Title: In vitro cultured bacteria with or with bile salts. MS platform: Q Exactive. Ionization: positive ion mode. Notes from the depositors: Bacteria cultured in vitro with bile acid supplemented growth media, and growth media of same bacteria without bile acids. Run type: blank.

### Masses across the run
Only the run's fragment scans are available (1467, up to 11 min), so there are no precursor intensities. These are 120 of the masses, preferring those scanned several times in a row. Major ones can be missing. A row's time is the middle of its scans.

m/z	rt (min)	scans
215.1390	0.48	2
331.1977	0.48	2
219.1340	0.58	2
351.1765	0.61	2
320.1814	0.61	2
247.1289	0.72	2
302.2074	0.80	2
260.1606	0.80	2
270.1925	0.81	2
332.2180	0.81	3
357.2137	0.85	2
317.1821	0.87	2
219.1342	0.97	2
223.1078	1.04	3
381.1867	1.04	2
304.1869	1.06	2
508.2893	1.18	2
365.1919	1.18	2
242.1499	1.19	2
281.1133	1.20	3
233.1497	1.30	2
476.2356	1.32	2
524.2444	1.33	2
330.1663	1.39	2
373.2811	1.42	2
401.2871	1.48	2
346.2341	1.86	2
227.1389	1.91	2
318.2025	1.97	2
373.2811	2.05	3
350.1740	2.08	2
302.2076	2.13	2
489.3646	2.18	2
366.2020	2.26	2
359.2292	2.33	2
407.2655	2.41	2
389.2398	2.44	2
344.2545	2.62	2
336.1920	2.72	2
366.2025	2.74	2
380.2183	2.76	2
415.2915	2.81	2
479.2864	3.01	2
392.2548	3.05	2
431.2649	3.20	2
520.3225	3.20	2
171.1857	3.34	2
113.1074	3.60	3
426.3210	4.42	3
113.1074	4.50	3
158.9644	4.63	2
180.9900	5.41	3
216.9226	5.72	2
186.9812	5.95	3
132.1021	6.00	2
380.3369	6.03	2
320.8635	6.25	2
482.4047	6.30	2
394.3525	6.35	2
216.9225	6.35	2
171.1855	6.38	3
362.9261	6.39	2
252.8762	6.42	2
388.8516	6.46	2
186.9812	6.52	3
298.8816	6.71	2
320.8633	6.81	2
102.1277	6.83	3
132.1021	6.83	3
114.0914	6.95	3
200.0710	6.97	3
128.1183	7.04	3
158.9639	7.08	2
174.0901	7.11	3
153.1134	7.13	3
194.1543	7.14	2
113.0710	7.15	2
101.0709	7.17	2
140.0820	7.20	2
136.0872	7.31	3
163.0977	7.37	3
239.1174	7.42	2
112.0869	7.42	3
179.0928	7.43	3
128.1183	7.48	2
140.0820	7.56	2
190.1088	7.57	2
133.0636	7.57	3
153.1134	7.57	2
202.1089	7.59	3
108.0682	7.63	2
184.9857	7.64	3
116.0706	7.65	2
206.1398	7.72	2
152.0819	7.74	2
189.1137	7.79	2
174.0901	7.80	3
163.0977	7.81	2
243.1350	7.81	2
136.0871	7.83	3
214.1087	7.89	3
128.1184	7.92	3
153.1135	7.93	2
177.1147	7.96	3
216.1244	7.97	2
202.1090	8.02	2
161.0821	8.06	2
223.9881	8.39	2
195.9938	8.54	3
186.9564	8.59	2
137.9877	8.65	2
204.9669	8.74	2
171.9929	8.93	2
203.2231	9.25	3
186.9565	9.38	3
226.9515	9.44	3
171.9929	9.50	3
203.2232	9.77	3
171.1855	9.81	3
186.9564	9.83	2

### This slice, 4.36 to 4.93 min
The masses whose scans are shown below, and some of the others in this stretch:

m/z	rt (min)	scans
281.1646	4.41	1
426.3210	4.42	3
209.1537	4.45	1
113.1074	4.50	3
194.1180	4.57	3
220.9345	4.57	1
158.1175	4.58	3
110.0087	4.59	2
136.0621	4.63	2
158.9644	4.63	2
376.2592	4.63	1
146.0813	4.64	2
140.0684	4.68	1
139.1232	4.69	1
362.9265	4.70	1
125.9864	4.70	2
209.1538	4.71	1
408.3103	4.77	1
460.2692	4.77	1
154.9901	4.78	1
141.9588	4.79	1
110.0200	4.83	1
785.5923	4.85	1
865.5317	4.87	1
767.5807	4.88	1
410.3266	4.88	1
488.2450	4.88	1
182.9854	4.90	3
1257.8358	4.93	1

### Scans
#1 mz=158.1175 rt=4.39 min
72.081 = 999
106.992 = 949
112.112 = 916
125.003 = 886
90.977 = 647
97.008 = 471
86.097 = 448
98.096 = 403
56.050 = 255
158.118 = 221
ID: Likely formula C8H15NO2 ([M+H]+, ion C8H16NO2+).
Assigned peaks: m/z 158.118 precursor | m/z 112.112 C7H14N+ (loss of CH2O2) | m/z 98.096 C6H12N+ (loss of C2H4O2) | m/z 86.097 C5H12N+ (loss of C3H4O2) | m/z 72.081 C4H10N+ (loss of C4H6O2) | m/z 56.050 C3H6N+ (loss of C5H10O2)

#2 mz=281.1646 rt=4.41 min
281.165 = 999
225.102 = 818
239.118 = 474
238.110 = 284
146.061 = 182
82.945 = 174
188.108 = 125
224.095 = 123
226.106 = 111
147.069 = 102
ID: Tentative composition C18H21N2O+.
Assigned peaks: m/z 281.165 precursor | m/z 239.118 C15H15N2O+ (loss of C3H6) | m/z 238.110 C15H14N2O+• | m/z 225.102 C14H13N2O+ (loss of C4H8) | m/z 224.095 C14H12N2O+• | m/z 188.108 C12H14NO+ (loss of C6H7N) | m/z 147.069 C9H9NO+• | m/z 146.061 C9H8NO+ (loss of C9H13N)

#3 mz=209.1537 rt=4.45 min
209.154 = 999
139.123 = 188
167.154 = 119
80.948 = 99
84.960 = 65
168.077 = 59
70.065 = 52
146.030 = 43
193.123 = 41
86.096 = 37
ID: Small ions: 167.154 C10H19N2+, 139.123 C8H15N2+, 86.096 C5H12N+.

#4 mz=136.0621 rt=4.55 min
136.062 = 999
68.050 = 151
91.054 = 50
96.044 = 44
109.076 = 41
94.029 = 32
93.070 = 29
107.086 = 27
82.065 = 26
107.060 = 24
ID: Tentative composition C5H6N5+. A better scan would help confirm this.

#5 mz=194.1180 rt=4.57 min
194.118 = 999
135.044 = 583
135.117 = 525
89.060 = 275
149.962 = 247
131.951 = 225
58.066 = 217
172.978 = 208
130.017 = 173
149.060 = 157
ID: Ion formula C11H16NO2+; adduct and structure open. A better scan would help confirm this.

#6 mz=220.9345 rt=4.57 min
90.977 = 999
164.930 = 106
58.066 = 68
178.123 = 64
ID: Reads as inorganic or metal-containing ion.

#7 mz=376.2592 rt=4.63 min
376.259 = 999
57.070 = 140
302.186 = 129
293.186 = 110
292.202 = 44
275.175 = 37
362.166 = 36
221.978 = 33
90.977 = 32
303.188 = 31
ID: [M+H]+ of C21H33N3O3, probably CC(C)(C)C(=O)Nc1cc(NC(=O)C(C)(C)C)cc(NC(=O)C(C)(C)C)c1.
Ranked candidates for C21H33N3O3 [M+H]+: CC(C)(C)C(=O)Nc1cc(NC(=O)C(C)(C)C)cc(NC(=O)C(C)(C)C)c1: 72% | other: 28%
Assigned peaks: m/z 376.259 precursor | m/z 302.186 C17H24N3O2+ (loss of C4H10O) | m/z 293.186 C16H25N2O3+ (loss of C5H9N) | m/z 292.202 C16H26N3O2+ (loss of C5H8O) | m/z 275.175 C16H23N2O2+ (loss of C5H11NO) | m/z 57.070 C4H9+

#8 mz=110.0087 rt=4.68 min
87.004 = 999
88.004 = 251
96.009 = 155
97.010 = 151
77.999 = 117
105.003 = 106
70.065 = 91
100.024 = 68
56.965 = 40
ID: Probably not a sample metabolite as such: magnesium adduct ion, MgC3H4NO2+.

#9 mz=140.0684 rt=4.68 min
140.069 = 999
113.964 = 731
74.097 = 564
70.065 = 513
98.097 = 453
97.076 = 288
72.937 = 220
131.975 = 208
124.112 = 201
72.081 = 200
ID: Small ions: 72.081 C4H10N+, 70.065 C4H8N+.

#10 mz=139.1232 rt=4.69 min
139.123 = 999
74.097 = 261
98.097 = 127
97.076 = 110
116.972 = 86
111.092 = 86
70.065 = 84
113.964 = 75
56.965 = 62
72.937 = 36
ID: Tentative composition C8H15N2+. A better scan would help confirm this.
Assigned peaks: m/z 139.123 precursor | m/z 111.092 C6H11N2+ (loss of C2H4) | m/z 98.097 C6H12N+ (loss of C2H3N) | m/z 97.076 C5H9N2+ (loss of C3H6) | m/z 74.097 C4H12N+ (loss of C4H3N) | m/z 70.065 C4H8N+ (loss of C4H7N)

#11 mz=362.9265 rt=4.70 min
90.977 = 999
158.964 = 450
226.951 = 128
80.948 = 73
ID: Reads as salt cluster ion.

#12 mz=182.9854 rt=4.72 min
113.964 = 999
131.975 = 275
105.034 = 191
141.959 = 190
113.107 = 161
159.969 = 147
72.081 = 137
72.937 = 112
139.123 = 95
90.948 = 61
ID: Reads as inorganic or metal-containing ion.

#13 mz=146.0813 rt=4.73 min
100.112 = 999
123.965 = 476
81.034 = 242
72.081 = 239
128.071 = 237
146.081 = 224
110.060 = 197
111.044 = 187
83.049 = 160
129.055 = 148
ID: Tentative composition C6H12NO3+.
Assigned peaks: m/z 146.081 precursor | m/z 129.055 C6H9O3+ (loss of NH3) | m/z 128.071 C6H10NO2+ (loss of H2O) | m/z 111.044 C6H7O2+ (loss of H2O + NH3) | m/z 110.060 C6H8NO+ (loss of 2 H2O) | m/z 83.049 C5H7O+ (loss of CH5NO2) | m/z 81.034 C5H5O+ | m/z 72.081 C4H10N+ (loss of C2H2O3)

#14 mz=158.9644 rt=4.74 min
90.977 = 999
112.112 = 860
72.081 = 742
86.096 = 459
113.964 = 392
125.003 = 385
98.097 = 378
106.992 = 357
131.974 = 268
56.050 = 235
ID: Unknown.

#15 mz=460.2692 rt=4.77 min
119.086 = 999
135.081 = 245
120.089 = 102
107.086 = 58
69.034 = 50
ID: Tentative composition C26H38NO6+. A better scan would help confirm this.
Assigned peaks: m/z 135.081 C9H11O+ | m/z 119.086 C9H11+ | m/z 107.086 C8H11+ | m/z 69.034 C4H5O+

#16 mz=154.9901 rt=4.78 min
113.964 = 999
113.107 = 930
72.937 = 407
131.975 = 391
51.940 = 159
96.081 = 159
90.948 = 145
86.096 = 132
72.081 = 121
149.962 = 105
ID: Reads as inorganic or metal-containing ion.

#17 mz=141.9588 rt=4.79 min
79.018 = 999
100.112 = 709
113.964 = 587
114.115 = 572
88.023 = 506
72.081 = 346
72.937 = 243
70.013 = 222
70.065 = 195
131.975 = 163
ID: Losses from the precursor: CO to 113.964.

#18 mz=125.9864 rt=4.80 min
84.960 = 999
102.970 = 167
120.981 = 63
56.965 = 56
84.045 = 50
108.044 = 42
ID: Probably not a sample metabolite as such: calcium adduct ion, CaC3H4NO2+.

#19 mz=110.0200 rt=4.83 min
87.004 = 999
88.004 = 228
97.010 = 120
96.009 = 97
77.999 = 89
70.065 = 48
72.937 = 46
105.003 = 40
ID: Reads as inorganic or metal-containing ion.

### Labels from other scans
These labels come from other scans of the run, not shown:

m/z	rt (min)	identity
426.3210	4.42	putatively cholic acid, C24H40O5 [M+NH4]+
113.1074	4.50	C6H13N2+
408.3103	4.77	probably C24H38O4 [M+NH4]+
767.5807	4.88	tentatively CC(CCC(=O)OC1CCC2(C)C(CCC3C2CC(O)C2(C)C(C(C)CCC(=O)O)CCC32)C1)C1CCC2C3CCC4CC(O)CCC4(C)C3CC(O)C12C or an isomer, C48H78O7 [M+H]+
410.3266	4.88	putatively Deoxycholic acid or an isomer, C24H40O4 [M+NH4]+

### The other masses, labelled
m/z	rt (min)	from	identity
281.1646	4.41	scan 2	tentatively C18H21N2O+
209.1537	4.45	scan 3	no label
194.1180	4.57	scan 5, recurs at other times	probably C11H16NO2+ (perhaps background, or a peak's tail)
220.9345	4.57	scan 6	probably an inorganic or metal-containing ion
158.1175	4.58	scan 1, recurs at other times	probably C8H15NO2 [M+H]+ (perhaps background, or a peak's tail)
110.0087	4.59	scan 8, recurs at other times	probably a magnesium adduct ion (perhaps background, or a peak's tail)
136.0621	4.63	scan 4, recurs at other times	tentatively C5H6N5+ (perhaps background, or a peak's tail)
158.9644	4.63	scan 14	no label
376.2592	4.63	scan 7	likely CC(C)(C)C(=O)Nc1cc(NC(=O)C(C)(C)C)cc(NC(=O)C(C)(C)C)c1, C21H33N3O3 [M+H]+, usually a lab contaminant
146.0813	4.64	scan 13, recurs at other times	tentatively C6H12NO3+ (perhaps background, or a peak's tail)
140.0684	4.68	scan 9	no label
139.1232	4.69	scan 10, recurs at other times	tentatively C8H15N2+ (perhaps background, or a peak's tail)
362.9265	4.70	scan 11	probably a salt cluster ion
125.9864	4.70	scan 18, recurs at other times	probably a calcium adduct ion (perhaps background, or a peak's tail)
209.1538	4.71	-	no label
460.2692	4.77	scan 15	tentatively C26H38NO6+
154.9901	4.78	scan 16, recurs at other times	probably an inorganic or metal-containing ion (perhaps background, or a peak's tail)
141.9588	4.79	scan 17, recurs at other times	no label (perhaps background, or a peak's tail)
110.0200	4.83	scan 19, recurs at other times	probably an inorganic or metal-containing ion (perhaps background, or a peak's tail)
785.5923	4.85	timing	probably [2M+H]+ of the molecule that gives 410.3266 (putatively Deoxycholic acid or an isomer)
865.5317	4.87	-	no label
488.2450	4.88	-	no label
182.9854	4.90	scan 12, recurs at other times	probably an inorganic or metal-containing ion (perhaps background, or a peak's tail)
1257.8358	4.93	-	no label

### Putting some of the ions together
- At 4.88 min, 2 masses probably come from one molecule, putatively Deoxycholic acid or an isomer (C24H40O4): 410.3266 [M+NH4]+ and 785.5923 [2M+H]+.